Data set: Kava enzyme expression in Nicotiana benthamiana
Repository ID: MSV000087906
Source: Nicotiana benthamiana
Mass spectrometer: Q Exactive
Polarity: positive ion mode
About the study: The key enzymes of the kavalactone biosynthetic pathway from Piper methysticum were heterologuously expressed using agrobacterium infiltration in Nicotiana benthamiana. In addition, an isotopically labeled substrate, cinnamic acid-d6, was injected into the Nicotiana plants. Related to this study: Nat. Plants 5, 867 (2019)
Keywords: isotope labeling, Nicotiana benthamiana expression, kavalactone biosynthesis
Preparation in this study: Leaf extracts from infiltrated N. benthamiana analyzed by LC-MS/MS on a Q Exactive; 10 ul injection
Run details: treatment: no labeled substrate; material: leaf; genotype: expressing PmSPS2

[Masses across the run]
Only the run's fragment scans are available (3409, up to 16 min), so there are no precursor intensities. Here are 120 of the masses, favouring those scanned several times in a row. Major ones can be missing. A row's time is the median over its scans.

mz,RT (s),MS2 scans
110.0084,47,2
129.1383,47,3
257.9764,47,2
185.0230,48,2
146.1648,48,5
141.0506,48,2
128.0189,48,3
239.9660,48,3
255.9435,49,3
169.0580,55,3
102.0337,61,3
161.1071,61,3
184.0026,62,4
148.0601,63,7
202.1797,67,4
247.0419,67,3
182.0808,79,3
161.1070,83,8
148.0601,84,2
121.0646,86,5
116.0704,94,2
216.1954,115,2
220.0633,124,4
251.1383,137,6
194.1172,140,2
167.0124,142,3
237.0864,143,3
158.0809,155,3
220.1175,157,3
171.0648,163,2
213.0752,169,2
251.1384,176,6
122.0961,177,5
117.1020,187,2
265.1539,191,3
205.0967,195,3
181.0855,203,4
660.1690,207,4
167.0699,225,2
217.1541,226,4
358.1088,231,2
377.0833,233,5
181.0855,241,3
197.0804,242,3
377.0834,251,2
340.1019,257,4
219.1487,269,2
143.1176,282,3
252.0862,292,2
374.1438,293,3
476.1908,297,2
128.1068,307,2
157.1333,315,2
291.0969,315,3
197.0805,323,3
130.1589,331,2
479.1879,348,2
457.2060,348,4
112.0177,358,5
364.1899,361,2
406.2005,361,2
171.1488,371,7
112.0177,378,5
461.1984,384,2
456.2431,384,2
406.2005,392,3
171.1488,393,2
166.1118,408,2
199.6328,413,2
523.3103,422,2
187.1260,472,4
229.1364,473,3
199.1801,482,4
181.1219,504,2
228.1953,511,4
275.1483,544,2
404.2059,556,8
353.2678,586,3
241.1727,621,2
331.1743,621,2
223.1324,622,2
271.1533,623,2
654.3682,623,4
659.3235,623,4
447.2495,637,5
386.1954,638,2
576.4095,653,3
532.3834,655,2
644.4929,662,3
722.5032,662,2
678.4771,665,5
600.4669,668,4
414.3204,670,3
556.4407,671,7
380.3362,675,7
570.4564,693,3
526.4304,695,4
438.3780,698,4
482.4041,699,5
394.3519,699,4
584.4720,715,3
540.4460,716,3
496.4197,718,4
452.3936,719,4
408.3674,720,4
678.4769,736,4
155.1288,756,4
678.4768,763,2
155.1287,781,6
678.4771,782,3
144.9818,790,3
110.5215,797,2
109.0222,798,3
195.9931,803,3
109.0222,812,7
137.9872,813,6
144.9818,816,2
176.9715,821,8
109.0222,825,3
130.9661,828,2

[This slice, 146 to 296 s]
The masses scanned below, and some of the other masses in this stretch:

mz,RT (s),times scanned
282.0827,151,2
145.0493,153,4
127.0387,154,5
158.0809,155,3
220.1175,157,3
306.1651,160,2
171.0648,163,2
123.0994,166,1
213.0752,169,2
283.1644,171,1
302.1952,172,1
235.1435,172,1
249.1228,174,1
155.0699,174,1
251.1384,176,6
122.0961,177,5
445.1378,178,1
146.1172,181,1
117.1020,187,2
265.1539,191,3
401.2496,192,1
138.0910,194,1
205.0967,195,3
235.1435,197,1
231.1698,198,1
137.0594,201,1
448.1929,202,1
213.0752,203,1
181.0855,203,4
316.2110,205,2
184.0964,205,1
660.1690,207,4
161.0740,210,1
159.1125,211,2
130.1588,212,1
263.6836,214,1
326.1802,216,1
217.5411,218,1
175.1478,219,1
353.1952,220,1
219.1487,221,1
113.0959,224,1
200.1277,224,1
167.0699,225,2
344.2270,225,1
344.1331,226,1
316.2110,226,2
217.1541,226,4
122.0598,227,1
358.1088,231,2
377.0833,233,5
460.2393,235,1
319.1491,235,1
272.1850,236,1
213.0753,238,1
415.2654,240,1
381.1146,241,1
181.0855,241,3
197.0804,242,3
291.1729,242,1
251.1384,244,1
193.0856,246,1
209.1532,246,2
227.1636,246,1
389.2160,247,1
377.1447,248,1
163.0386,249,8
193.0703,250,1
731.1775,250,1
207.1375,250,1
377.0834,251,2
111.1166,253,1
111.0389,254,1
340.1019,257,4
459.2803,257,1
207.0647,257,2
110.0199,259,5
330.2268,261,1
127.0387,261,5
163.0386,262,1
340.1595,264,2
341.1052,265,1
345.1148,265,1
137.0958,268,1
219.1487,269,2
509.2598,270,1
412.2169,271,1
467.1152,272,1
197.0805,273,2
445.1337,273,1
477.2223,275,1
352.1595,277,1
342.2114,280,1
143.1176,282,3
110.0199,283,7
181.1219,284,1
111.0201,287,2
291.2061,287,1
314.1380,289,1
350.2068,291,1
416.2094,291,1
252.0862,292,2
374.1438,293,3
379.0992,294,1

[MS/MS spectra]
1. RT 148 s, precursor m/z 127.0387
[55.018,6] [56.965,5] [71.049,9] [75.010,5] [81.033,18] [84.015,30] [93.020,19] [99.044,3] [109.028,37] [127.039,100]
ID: Ion formula C6H7O3+; adduct and structure open. Confidence 1.00.
Peak assignments: 55.018: C3H3O+ loss of C3H4O2; 71.049: C4H7O+ loss of C2O2; 81.033: C5H5O+ loss of CH2O2; 99.044: C5H7O2+ loss of CO; 109.028: C6H5O2+ loss of H2O; 127.039: C6H7O3+ precursor

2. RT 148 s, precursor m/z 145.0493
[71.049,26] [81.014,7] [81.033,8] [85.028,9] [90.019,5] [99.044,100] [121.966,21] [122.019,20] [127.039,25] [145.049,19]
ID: Ion formula C6H9O4+; adduct and structure open. Confidence 1.00.
Peak assignments: 71.049: C4H7O+ loss of C2H2O3; 81.033: C5H5O+ loss of CH2O2 + H2O; 85.028: C4H5O2+ loss of C2H4O2; 99.044: C5H7O2+ loss of CH2O2; 127.039: C6H7O3+ loss of H2O; 145.049: C6H9O4+ precursor

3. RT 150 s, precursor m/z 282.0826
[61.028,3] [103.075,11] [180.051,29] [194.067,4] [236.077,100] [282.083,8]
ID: Best ion formula, uncertain: C10H12N5O5+. Confidence 0.53.
Peak assignments: 180.051: C6H6N5O2+; 194.067: C7H8N5O2+ loss of C3H4O3; 236.077: C9H10N5O3+ loss of CH2O2; 282.083: C10H12N5O5+ precursor

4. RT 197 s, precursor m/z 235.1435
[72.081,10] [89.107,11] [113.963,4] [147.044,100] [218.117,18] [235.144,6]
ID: [M+H]+ of C13H18N2O2, probably Coumaroyl putrescin, NCCCCNC(=O)C=Cc1ccc(O)cc1. Confidence 0.90. Class: Cinnamic acids and derivatives.
Ranked candidates for C13H18N2O2 [M+H]+: Coumaroyl putrescin, NCCCCNC(=O)C=Cc1ccc(O)cc1 0.90; something else 0.10
Peak assignments: 72.081: C4H10N+ from *CCCCN; 89.107: C4H13N2+ from *NCCCCN; 147.044: C9H7O2+ coumaroyl acylium; 218.117: C13H16NO2+ loss of NH3; 235.144: C13H19N2O2+ precursor

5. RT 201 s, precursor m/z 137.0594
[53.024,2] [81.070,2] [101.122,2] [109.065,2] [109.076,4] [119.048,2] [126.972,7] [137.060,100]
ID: Best ion formula, uncertain: C8H9O2+. May be an in-source fragment.

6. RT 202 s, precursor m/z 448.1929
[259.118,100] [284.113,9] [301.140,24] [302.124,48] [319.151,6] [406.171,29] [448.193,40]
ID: Tentatively NC1=NC2NCC(CNc3ccc(C(=O)NC(CCC(=O)O)C(=O)O)cc3)NC2C(=O)N1 (C19H25N7O6, [M+H]+). Confidence 0.60.
Ranked candidates for C19H25N7O6 [M+H]+: NC1=NC2NCC(CNc3ccc(C(=O)NC(CCC(=O)O)C(=O)O)cc3)NC2C(=O)N1 0.60; something else 0.40
Peak assignments: 259.118: C13H15N4O2+; 301.140: C14H17N6O2+; 302.124: C14H16N5O3+; 319.151: C14H19N6O3+; 406.171: C18H24N5O6+ loss of CH2N2; 448.193: C19H26N7O6+ precursor

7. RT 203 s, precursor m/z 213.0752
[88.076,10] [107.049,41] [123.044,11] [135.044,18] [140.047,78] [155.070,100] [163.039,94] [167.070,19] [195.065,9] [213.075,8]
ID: Tentatively Danielone, COc1cc(C(=O)CO)cc(OC)c1O or a related isomer (C10H12O5, [M+H]+). Confidence 0.53.
Ranked candidates for C10H12O5 [M+H]+: Danielone, COc1cc(C(=O)CO)cc(OC)c1O 0.44; something else 0.56
Peak assignments: 107.049: C7H7O+; 123.044: C7H7O2+ loss of C3H6O3; 135.044: C8H7O2+ loss of C2H6O3; 140.047: C7H8O3+•; 155.070: C8H11O3+ loss of C2H2O2; 163.039: C9H7O3+; 167.070: C9H11O3+ loss of CH2O2; 195.065: C10H11O4+ loss of H2O; 213.075: C10H13O5+ precursor

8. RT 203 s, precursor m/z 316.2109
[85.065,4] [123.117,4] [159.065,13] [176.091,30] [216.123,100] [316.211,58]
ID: Tentatively COC(=O)CCC(=O)OCCN1C(C)(C)CC(O)CC1(C)C (C16H29NO5, [M+H]+). Confidence 0.66.
Ranked candidates for C16H29NO5 [M+H]+: COC(=O)CCC(=O)OCCN1C(C)(C)CC(O)CC1(C)C 0.66; C=C(CC(=O)OC)OOCCN1C(C)(C)CC(O)CC1(C)C 0.06; COC(=O)CCC(=O)OCCN1C(C)(C)CCC(O)C1(C)C 0.03; something else 0.25
Peak assignments: 85.065: C5H9O+; 159.065: C7H11O4+; 176.091: C7H14NO4+; 216.123: C10H18NO4+; 316.211: C16H30NO5+ precursor

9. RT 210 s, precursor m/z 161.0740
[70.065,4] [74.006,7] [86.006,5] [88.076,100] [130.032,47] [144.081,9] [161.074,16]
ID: [M+H]+ of C6H12N2OS, probably N-methylmorpholine-4-carbothioamide, CNC(=S)N1CCOCC1. Confidence 0.72.
Ranked candidates for C6H12N2OS [M+H]+: N-methylmorpholine-4-carbothioamide, CNC(=S)N1CCOCC1 0.72; something else 0.28
Peak assignments: 74.006: C2H4NS+ loss of C4H9NO; 86.006: C3H4NS+ loss of C3H9NO; 88.076: C4H10NO+ from *N1CCOCC1; 130.032: C5H8NOS+ loss of CH5N; 161.074: C6H13N2OS+ precursor

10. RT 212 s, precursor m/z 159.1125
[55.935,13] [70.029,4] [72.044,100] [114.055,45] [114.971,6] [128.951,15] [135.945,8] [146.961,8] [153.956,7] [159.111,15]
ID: C7H15N2O2+; most likely C7H14N2O2 as [M+H]+. No structure assigned. The call may need more than this one scan. Confidence 0.70.
Ranked candidates for C7H14N2O2 [M+H]+: N,N-dimethylmorpholine-4-carboxamide, CN(C)C(=O)N1CCOCC1 0.44; something else 0.56
Peak assignments: 70.029: C3H4NO+ loss of C4H11NO; 72.044: C3H6NO+ loss of C4H9NO; 114.055: C5H8NO2+ loss of C2H7N; 159.111: C7H15N2O2+ precursor

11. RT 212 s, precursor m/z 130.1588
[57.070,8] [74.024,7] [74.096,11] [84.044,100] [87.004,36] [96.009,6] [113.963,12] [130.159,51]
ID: Ion formula C8H20N+; adduct and structure open. Much of the strong signal is not assigned to this ion.

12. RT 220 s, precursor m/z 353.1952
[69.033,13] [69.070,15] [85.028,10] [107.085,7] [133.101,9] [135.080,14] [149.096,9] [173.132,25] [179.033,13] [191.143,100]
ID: C19H29O6+; most likely C19H28O6 as [M+H]+. No structure assigned. Confidence 0.71.
Peak assignments: 69.033: C4H5O+; 69.070: C5H9+; 85.028: C4H5O2+; 107.085: C8H11+; 133.101: C10H13+; 135.080: C9H11O+; 149.096: C10H13O+; 173.132: C13H17+; 179.033: C9H7O4+; 191.143: C13H19O+

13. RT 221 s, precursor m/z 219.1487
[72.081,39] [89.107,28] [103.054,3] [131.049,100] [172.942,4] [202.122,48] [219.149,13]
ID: [M+H]+ of C13H18N2O; probably Cinnamoyl putrescin, NCCCCNC(=O)C=Cc1ccccc1 or a near isomer. Confidence 0.84. Class: Cinnamic acids and derivatives.
Ranked candidates for C13H18N2O [M+H]+: Cinnamoyl putrescin, NCCCCNC(=O)C=Cc1ccccc1 0.34; something else 0.66
Peak assignments: 72.081: C4H10N+; 89.107: C4H13N2+; 131.049: C9H7O+ loss of C4H12N2; 202.122: C13H16NO+ loss of NH3; 219.149: C13H19N2O+ precursor

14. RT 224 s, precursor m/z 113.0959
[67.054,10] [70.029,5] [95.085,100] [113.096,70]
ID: Tentatively 2-methylcyclohexanone, CC1CCCCC1=O (C7H12O, [M+H]+). Confidence 0.67. Class: Organooxygen compounds.
Ranked candidates for C7H12O [M+H]+: 2-methylcyclohexanone, CC1CCCCC1=O 0.67; something else 0.33
Peak assignments: 67.054: C5H7+ loss of C2H6O; 95.085: C7H11+ loss of H2O; 113.096: C7H13O+ precursor

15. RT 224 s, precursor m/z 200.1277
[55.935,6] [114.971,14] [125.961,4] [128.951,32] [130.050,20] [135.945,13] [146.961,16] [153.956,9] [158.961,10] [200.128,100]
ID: Best ion formula, uncertain: C10H18NO3+.

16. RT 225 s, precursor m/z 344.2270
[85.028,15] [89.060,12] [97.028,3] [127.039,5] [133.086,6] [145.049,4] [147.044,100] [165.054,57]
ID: [M+NH4]+ of C14H30O8, probably heptaethylene glycol, OCCOCCOCCOCCOCCOCCOCCO. Confidence 0.83.
Ranked candidates for C14H30O8 [M+NH4]+: heptaethylene glycol, OCCOCCOCCOCCOCCOCCOCCO 0.83; something else 0.17
Peak assignments: 85.028: C4H5O2+; 89.060: C4H9O2+ from *CCOCCO; 127.039: C6H7O3+; 133.086: C6H13O3+ from *CCOCCOCCO; 145.049: C6H9O4+; 147.044: C9H7O2+; 165.054: C9H9O3+

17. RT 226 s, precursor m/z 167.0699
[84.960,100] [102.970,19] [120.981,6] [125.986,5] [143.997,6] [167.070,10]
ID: Best ion formula, uncertain: C9H11O3+. The call may need more than this one scan. Much of the strong signal is not assigned to this ion.

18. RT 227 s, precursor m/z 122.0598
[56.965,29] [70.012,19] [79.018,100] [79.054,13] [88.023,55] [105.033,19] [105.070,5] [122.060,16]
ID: Ion formula C7H8NO+; adduct and structure open. Confidence 0.98. Class: Benzene and substituted derivatives. This scan alone may not settle the call.
Peak assignments: 79.018: C5H3O+ loss of C2H5N; 79.054: C6H7+ loss of HNCO; 105.033: C7H5O+ loss of NH3; 122.060: C7H8NO+ precursor

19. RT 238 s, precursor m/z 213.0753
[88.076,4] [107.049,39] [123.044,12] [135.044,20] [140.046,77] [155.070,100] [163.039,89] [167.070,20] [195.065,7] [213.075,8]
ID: Tentatively Danielone, COc1cc(C(=O)CO)cc(OC)c1O or a related isomer (C10H12O5, [M+H]+). Confidence 0.53. Class: Organooxygen compounds.
Ranked candidates for C10H12O5 [M+H]+: Danielone, COc1cc(C(=O)CO)cc(OC)c1O 0.44; something else 0.56
Peak assignments: 107.049: C7H7O+; 123.044: C7H7O2+ loss of C3H6O3; 135.044: C8H7O2+ loss of C2H6O3; 140.046: C7H8O3+•; 155.070: C8H11O3+ loss of C2H2O2; 163.039: C9H7O3+; 167.070: C9H11O3+ loss of CH2O2; 195.065: C10H11O4+ loss of H2O; 213.075: C10H13O5+ precursor

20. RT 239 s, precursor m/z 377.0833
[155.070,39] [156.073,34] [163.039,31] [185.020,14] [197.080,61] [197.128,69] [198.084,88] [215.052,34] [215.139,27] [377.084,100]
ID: Ion formula C16H18NaO9+; adduct and structure open.

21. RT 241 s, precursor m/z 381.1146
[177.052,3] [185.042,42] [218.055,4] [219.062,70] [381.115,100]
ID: Tentatively COc1cc(C(C)=O)cc(OC)c1OC1OC(CO)C(O)C(O)C1O or a related isomer (C16H22O9, [M+Na]+). Confidence 0.51. Class: Organooxygen compounds.
Ranked candidates for C16H22O9 [M+Na]+: COc1cc(C(C)=O)cc(OC)c1OC1OC(CO)C(O)C(O)C1O 0.16; something else 0.84
Peak assignments: 177.052: C8H10NaO3+; 185.042: C6H10NaO5+; 219.062: C10H12NaO4+; 381.115: C16H22NaO9+ precursor

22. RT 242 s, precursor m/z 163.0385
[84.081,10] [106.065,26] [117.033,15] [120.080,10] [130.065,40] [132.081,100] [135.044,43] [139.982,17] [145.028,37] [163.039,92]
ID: Neutral losses: H2O to 145.028, CO to 135.044, CH2O2 to 117.033. By mass alone: 84.081 C5H10N+. No confident formula. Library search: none.

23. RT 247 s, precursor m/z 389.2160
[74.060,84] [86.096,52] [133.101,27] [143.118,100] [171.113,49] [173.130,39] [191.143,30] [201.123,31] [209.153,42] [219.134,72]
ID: Neutral losses: C6H12O6 to 209.153. By mass alone: 171.113 C8H15N2O2+, 143.118 C7H15N2O+, 133.101 C10H13+, 86.096 C5H12N+, 74.060 C3H8NO+. No confident formula. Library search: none.

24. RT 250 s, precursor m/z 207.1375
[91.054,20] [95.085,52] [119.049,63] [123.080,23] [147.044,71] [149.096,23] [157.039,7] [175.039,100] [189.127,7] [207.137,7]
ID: Ion formula C13H19O2+; adduct and structure open. Confidence 0.92.
Peak assignments: 91.054: C7H7+; 95.085: C7H11+; 119.049: C8H7O+ loss of C5H12O; 123.080: C8H11O+ loss of C5H8O; 149.096: C10H13O+ loss of C3H6O; 189.127: C13H17O+ loss of H2O; 207.137: C13H19O2+ precursor

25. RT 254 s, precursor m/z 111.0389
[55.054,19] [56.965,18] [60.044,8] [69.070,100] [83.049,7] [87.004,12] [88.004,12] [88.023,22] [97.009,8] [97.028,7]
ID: By mass alone: 60.044 C2H6NO+. No confident formula. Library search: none.

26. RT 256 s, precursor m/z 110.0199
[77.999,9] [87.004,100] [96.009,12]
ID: Likely inorganic or metal-containing ion. This scan alone may not settle the call. Confidence 0.90.

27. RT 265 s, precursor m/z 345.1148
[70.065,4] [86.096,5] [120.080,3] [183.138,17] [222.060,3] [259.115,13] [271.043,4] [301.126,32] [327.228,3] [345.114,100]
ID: Neutral losses: CO2 to 301.126, C3H2O3 to 259.115. By mass alone: 120.080 C8H10N+, 86.096 C5H12N+, 70.065 C4H8N+. No confident formula. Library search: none.

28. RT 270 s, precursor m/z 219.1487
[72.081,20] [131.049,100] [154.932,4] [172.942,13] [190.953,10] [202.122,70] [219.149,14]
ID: [M+H]+ of C13H18N2O; probably Cinnamoyl putrescin, NCCCCNC(=O)C=Cc1ccccc1 or a near isomer. Confidence 0.84. Class: Cinnamic acids and derivatives.
Ranked candidates for C13H18N2O [M+H]+: Cinnamoyl putrescin, NCCCCNC(=O)C=Cc1ccccc1 0.48; something else 0.52
Peak assignments: 72.081: C4H10N+; 131.049: C9H7O+ loss of C4H12N2; 202.122: C13H16NO+ loss of NH3; 219.149: C13H19N2O+ precursor

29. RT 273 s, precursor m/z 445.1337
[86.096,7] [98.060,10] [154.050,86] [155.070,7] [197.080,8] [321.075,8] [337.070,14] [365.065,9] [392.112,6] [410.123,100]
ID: Ion formula C19H25O12+; adduct and structure open. Another ion of the same compound would help confirm this. Much of the strong signal is not assigned to this ion.

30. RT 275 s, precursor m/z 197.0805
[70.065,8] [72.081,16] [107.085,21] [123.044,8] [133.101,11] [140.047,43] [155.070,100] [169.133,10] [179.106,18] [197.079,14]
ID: Tentatively 3',5'-Dimethoxy-4'-hydroxyacetophenone, COc1cc(C(C)=O)cc(OC)c1O or a related isomer (C10H12O4, [M+H]+). Confidence 0.62. Class: Organooxygen compounds.
Ranked candidates for C10H12O4 [M+H]+: 3',5'-Dimethoxy-4'-hydroxyacetophenone, COc1cc(C(C)=O)cc(OC)c1O 0.26; 1-(3-hydroxy-4,5-dimethoxyphenyl)ethanone, COc1cc(C(C)=O)cc(O)c1OC 0.03; something else 0.71
Peak assignments: 107.085: C8H11+ loss of C2H2O4; 123.044: C7H7O2+ loss of C3H6O2; 140.047: C7H8O3+•; 155.070: C8H11O3+ loss of C2H2O; 197.079: C10H13O4+ precursor

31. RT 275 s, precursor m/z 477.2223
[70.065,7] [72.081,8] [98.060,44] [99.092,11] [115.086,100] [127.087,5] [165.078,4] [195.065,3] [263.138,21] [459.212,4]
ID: C24H33N2O8+; most likely C24H32N2O8 as [M+H]+. No structure assigned. Confidence 0.89.
Peak assignments: 70.065: C4H8N+; 72.081: C4H10N+; 98.060: C5H8NO+; 99.092: C5H11N2+; 115.086: C5H11N2O+; 127.087: C6H11N2O+; 263.138: C14H19N2O3+; 459.212: C24H31N2O7+ loss of H2O

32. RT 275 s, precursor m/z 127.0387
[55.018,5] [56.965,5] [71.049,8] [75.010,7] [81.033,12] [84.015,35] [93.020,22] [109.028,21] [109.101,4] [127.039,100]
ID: Ion formula C6H7O3+; adduct and structure open.

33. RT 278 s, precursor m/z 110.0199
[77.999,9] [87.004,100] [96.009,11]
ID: Likely inorganic or metal-containing ion. This scan alone may not settle the call. Confidence 0.90.

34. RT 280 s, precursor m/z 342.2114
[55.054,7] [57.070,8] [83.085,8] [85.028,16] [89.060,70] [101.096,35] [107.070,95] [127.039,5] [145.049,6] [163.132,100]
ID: [M+NH4]+ of C14H28O8; probably CCCCOCCOCCOC1OC(CO)C(O)C(O)C1O or a near isomer. Confidence 0.74. Class: Organooxygen compounds.
Peak assignments: 55.054: C4H7+; 57.070: C4H9+; 83.085: C6H11+; 85.028: C4H5O2+; 89.060: C4H9O2+; 101.096: C6H13O+; 107.070: C4H11O3+; 127.039: C6H7O3+; 145.049: C6H9O4+; 163.132: C8H19O3+

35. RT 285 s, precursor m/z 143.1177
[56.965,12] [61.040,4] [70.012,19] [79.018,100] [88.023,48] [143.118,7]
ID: Ion formula C7H15N2O+; adduct and structure open. This scan alone may not settle the call. Much of the strong signal is not assigned to this ion.

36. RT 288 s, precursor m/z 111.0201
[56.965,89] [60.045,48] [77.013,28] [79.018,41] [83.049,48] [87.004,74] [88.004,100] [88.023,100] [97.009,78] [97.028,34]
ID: No confident formula. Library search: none.

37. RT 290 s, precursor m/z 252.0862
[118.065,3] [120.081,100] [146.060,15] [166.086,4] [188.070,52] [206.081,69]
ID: [M+H]+ of C12H13NO5, probably n-carboxyacetyl-d-phenylalanine, O=C(O)CC(=O)NC(Cc1ccccc1)C(=O)O. Confidence 0.75.
Ranked candidates for C12H13NO5 [M+H]+: n-carboxyacetyl-d-phenylalanine, O=C(O)CC(=O)NC(Cc1ccccc1)C(=O)O 0.75; something else 0.25
Peak assignments: 120.081: C8H10N+ phenylalanine immonium; 146.060: C9H8NO+; 188.070: C11H10NO2+ loss of CH2O2 + H2O; 206.081: C11H12NO3+ loss of CH2O2

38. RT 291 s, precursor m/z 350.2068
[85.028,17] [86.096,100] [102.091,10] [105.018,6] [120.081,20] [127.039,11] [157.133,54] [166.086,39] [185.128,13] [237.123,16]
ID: [M+H]+ of C18H27N3O4; probably Ile-Ala-Phe, CCC(C)C(N)C(=O)NC(C)C(=O)NC(Cc1ccccc1)C(=O)O or a near isomer. Confidence 0.71. Class: Polypeptides.
Peak assignments: 85.028: C4H5O2+; 86.096: C5H12N+; 102.091: C5H12NO+; 105.018: C3H5O4+; 120.081: C8H10N+; 127.039: C6H7O3+; 157.133: C8H17N2O+; 166.086: C9H12NO2+; 185.128: C9H17N2O2+; 237.123: C12H17N2O3+

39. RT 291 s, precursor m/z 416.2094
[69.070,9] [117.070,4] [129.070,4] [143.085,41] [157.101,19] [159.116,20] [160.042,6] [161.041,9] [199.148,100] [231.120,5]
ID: Formula candidates: C20H34NO6S+, score 0.86. Assuming C20H34NO6S+: fragment formulas: 199.148 C15H19+, 161.041 C10H9S+, 160.042 C6H10NO2S+, 159.116 C12H15+, 157.101 C12H13+, 143.085 C11H11+, 129.070 C10H9+, 117.070 C9H9+, 69.070 C5H9+. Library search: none.

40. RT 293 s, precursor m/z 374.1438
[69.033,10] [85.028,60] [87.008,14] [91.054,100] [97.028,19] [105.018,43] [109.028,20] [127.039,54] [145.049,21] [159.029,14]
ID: Tentatively O=C(O)CC(=O)OCC1OC(OCc2ccccc2)C(O)C(O)C1O or a related isomer (C16H20O9, [M+NH4]+). Confidence 0.56. Class: Organooxygen compounds.
Peak assignments: 69.033: C4H5O+; 85.028: C4H5O2+; 87.008: C3H3O3+; 91.054: C7H7+; 97.028: C5H5O2+; 105.018: C3H5O4+; 109.028: C6H5O2+; 127.039: C6H7O3+; 145.049: C6H9O4+; 159.029: C6H7O5+

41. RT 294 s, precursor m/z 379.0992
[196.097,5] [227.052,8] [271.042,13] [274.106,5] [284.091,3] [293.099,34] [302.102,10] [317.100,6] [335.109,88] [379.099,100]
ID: Comes out with scan 40, and together they fit one molecule, C16H20O9, as [M+NH4]+ there and [M+Na]+ here. Tentatively O=C(O)CC(=O)OCC1OC(OCc2ccccc2)C(O)C(O)C1O or a related isomer (C16H20O9, [M+Na]+). Confidence 0.54. Class: Organooxygen compounds.
Peak assignments: 227.052: C8H12NaO6+; 271.042: C9H12NaO8+; 293.099: C13H18NaO6+ loss of C3H2O3; 317.100: C15H18NaO6+ loss of CH2O3; 335.109: C15H20NaO7+ loss of CO2; 379.099: C16H20NaO9+ precursor

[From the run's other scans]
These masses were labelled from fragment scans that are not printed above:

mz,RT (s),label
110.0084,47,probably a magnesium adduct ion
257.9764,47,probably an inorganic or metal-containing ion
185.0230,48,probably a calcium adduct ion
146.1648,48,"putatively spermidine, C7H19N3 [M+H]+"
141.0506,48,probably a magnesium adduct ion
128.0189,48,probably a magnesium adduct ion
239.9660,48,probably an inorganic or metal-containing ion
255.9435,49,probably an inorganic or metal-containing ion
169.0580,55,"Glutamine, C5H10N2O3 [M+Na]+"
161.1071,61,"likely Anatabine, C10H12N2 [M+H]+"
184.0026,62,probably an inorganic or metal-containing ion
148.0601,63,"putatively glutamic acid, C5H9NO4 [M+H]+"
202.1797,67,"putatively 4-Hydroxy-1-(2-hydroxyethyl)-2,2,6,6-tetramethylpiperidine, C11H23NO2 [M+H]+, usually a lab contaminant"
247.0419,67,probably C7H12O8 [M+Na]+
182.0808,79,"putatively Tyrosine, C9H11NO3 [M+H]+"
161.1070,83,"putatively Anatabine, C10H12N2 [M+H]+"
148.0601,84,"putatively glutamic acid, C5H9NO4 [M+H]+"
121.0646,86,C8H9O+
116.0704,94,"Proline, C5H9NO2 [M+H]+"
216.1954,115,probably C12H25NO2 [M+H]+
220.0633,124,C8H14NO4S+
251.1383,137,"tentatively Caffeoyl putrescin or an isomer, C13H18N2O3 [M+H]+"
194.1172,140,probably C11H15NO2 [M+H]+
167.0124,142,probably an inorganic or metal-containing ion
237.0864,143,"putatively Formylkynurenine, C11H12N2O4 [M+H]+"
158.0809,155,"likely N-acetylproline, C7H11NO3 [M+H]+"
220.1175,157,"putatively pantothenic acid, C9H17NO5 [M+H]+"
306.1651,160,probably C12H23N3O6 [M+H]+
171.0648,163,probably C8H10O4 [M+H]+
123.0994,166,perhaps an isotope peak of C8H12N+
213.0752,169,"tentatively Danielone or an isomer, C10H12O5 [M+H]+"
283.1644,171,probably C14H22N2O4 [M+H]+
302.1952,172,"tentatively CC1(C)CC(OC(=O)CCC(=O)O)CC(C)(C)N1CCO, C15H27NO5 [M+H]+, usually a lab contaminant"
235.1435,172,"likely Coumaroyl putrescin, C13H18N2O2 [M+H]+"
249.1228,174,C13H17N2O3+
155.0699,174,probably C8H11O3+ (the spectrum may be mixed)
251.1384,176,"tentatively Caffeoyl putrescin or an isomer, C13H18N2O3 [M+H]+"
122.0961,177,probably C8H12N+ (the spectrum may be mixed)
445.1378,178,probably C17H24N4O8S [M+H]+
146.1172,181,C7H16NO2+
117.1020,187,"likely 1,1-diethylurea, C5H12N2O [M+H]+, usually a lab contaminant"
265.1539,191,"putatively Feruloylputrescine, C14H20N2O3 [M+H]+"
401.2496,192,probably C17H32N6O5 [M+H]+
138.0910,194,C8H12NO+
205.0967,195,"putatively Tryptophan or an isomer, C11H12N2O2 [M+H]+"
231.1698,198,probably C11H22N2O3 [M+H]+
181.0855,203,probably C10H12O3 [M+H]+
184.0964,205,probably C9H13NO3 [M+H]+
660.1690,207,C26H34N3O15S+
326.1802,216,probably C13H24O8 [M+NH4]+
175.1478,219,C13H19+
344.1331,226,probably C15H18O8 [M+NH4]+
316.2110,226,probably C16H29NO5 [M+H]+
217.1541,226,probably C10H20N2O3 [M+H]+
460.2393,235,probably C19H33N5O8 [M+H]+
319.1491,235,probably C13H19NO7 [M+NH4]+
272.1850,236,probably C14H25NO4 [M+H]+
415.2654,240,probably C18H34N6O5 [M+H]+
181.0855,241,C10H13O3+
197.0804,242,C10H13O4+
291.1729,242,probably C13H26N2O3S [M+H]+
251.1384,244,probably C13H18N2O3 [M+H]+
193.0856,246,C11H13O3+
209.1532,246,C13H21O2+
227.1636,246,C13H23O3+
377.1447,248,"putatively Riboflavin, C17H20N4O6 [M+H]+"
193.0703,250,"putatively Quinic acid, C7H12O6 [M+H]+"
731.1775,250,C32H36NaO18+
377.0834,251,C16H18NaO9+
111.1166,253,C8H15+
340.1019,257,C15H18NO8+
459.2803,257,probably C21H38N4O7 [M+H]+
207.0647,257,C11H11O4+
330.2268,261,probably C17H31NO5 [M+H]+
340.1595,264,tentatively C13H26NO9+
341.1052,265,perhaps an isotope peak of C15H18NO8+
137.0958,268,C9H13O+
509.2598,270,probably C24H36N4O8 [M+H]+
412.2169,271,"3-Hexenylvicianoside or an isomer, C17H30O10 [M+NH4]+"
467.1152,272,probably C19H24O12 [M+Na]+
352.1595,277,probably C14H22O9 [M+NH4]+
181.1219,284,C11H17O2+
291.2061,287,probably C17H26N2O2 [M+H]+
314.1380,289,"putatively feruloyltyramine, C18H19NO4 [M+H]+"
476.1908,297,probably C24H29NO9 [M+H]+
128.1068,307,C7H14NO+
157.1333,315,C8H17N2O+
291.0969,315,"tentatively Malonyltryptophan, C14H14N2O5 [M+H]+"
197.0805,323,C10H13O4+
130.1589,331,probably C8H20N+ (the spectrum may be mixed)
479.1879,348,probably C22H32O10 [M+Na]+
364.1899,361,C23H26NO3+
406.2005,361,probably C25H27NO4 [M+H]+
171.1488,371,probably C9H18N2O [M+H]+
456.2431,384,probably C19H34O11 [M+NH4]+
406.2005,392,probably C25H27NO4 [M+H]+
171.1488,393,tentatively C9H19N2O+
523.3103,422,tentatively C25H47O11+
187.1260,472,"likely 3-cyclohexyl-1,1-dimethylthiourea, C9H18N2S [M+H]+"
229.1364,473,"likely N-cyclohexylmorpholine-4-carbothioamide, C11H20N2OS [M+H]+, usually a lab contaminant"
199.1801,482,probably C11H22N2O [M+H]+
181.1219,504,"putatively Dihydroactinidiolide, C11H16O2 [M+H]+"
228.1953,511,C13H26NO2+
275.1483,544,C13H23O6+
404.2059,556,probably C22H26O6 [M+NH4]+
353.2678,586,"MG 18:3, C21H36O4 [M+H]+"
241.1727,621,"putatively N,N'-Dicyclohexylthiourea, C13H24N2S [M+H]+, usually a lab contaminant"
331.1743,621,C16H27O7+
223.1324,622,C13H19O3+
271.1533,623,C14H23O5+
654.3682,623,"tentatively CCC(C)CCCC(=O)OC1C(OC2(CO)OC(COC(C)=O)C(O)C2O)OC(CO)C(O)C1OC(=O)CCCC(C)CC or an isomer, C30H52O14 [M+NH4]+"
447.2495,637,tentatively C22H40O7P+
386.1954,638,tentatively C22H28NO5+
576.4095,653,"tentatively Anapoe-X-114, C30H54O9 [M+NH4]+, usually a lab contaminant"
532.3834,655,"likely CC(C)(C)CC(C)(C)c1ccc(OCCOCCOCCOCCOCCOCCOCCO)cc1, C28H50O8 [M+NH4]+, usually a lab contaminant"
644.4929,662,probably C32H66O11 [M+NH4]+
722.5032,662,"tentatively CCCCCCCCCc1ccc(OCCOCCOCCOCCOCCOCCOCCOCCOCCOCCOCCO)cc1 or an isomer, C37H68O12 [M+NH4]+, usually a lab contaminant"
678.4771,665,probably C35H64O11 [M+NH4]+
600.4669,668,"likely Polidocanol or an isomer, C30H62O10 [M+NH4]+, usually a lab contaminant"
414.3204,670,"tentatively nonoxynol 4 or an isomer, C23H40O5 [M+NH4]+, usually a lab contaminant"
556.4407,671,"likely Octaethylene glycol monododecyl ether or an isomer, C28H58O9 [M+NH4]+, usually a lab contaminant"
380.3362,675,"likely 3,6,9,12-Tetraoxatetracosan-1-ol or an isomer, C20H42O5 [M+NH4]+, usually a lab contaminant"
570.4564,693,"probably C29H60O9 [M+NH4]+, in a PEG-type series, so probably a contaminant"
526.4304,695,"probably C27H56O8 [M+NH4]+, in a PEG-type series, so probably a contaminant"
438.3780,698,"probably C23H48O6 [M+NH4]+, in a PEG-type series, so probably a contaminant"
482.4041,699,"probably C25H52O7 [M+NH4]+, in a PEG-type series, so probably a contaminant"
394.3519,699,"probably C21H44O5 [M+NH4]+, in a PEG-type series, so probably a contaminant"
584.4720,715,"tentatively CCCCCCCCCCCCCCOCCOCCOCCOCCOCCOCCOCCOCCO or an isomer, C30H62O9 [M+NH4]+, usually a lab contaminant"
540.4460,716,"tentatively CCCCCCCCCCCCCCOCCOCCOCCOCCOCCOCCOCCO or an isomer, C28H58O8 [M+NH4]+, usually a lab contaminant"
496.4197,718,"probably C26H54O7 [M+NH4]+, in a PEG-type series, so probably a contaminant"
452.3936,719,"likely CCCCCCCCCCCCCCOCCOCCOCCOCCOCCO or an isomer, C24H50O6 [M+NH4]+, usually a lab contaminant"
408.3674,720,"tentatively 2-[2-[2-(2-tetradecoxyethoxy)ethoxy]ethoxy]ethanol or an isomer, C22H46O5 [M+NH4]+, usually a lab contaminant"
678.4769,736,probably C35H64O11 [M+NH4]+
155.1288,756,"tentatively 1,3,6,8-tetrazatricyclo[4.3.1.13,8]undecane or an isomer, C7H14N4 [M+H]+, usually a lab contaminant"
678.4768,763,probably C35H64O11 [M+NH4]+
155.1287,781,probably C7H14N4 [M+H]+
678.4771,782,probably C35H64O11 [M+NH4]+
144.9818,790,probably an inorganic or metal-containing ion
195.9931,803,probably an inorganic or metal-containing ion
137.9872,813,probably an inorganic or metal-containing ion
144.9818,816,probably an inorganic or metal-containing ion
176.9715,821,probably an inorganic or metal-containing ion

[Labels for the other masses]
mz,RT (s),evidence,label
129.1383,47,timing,probably [M+H-NH3]+ of the molecule that gives 146.1648 (putatively spermidine)
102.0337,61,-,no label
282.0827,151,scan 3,tentatively C10H12N5O5+
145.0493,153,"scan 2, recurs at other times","C6H9O4+ (perhaps background, or a peak's tail)"
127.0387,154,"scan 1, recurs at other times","C6H7O3+ (perhaps background, or a peak's tail)"
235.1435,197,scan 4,"likely Coumaroyl putrescin, C13H18N2O2 [M+H]+"
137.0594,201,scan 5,tentatively C8H9O2+
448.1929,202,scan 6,"tentatively NC1=NC2NCC(CNc3ccc(C(=O)NC(CCC(=O)O)C(=O)O)cc3)NC2C(=O)N1, C19H25N7O6 [M+H]+"
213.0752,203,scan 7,"tentatively Danielone or an isomer, C10H12O5 [M+H]+"
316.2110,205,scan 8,"tentatively COC(=O)CCC(=O)OCCN1C(C)(C)CC(O)CC1(C)C, C16H29NO5 [M+H]+, usually a lab contaminant"
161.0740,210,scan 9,"likely N-methylmorpholine-4-carbothioamide, C6H12N2OS [M+H]+"
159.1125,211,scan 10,probably C7H14N2O2 [M+H]+
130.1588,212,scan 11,probably C8H20N+ (the spectrum may be mixed)
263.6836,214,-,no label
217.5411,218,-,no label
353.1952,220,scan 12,probably C19H28O6 [M+H]+
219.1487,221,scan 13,"likely Cinnamoyl putrescin or an isomer, C13H18N2O [M+H]+"
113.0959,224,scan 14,"tentatively 2-methylcyclohexanone, C7H12O [M+H]+"
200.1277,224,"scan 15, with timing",probably [M+H-NH3]+ of the molecule that gives 217.1541 (C10H20N2O3)
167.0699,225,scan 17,tentatively C9H11O3+ (the spectrum may be mixed)
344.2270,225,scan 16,"likely heptaethylene glycol, C14H30O8 [M+NH4]+, usually a lab contaminant"
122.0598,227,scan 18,probably C7H8NO+
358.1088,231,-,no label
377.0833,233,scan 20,probably C16H18NaO9+
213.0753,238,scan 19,"tentatively Danielone or an isomer, C10H12O5 [M+H]+"
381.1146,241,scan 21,"tentatively COc1cc(C(C)=O)cc(OC)c1OC1OC(CO)C(O)C(O)C1O or an isomer, C16H22O9 [M+Na]+"
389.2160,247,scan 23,no label
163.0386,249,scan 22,no label
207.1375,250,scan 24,C13H19O2+
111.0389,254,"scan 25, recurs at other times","no label (perhaps background, or a peak's tail)"
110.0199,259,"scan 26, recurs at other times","probably an inorganic or metal-containing ion (perhaps background, or a peak's tail)"
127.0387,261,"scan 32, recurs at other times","probably C6H7O3+ (perhaps background, or a peak's tail)"
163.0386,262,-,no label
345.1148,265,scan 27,no label
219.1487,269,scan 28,"likely Cinnamoyl putrescin or an isomer, C13H18N2O [M+H]+"
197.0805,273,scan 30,"tentatively 3',5'-Dimethoxy-4'-hydroxyacetophenone or an isomer, C10H12O4 [M+H]+"
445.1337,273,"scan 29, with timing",probably [M+H]+ of the molecule that gives 467.1152 (C19H24O12)
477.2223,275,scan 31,probably C24H32N2O8 [M+H]+
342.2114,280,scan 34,"likely CCCCOCCOCCOC1OC(CO)C(O)C(O)C1O or an isomer, C14H28O8 [M+NH4]+, usually a lab contaminant"
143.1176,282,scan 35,probably C7H15N2O+ (the spectrum may be mixed)
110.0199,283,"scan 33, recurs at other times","probably an inorganic or metal-containing ion (perhaps background, or a peak's tail)"
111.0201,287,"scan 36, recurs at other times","no label (perhaps background, or a peak's tail)"
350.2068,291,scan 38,"likely Ile-Ala-Phe or an isomer, C18H27N3O4 [M+H]+"
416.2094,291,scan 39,no label
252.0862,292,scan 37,"likely n-carboxyacetyl-d-phenylalanine, C12H13NO5 [M+H]+"
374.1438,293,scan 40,"tentatively O=C(O)CC(=O)OCC1OC(OCc2ccccc2)C(O)C(O)C1O or an isomer, C16H20O9 [M+NH4]+"
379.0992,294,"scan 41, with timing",probably [M+Na]+ of the molecule that gives 374.1438 (tentatively O=C(O)CC(=O)OCC1OC(OCc2ccccc2)C(O)C(O)C1O or an isomer)
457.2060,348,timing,probably [M+H]+ of the molecule that gives 479.1879 (C22H32O10)
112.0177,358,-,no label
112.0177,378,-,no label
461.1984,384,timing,probably [M+Na]+ of the molecule that gives 456.2431 (C19H34O11)
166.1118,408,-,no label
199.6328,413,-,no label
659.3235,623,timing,probably [M+Na]+ of the molecule that gives 654.3682 (C30H52O14)
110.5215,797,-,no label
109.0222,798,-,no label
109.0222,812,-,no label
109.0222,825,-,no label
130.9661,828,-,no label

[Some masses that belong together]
- At 48 s, 2 masses probably come from one molecule, putatively spermidine (C7H19N3): 146.1648 [M+H]+ and 129.1383 [M+H-NH3]+.
- At 226 s, 2 masses probably come from one molecule, C10H20N2O3: 217.1541 [M+H]+ and 200.1277 [M+H-NH3]+.
- At 272 s, 2 masses probably come from one molecule, C19H24O12: 467.1152 [M+Na]+ and 445.1337 [M+H]+.
- At 293 s, 2 masses probably come from one molecule, tentatively O=C(O)CC(=O)OCC1OC(OCc2ccccc2)C(O)C(O)C1O or an isomer (C16H20O9): 374.1438 [M+NH4]+ and 379.0992 [M+Na]+.
- At 348 s, 2 masses probably come from one molecule, C22H32O10: 479.1879 [M+Na]+ and 457.2060 [M+H]+.
- At 384 s, 2 masses probably come from one molecule, C19H34O11: 456.2431 [M+NH4]+ and 461.1984 [M+Na]+.
- At 623 s, 2 masses probably come from one molecule, tentatively CCC(C)CCCC(=O)OC1C(OC2(CO)OC(COC(C)=O)C(O)C2O)OC(CO)C(O)C1OC(=O)CCCC(C)CC or an isomer (C30H52O14): 654.3682 [M+NH4]+ and 659.3235 [M+Na]+.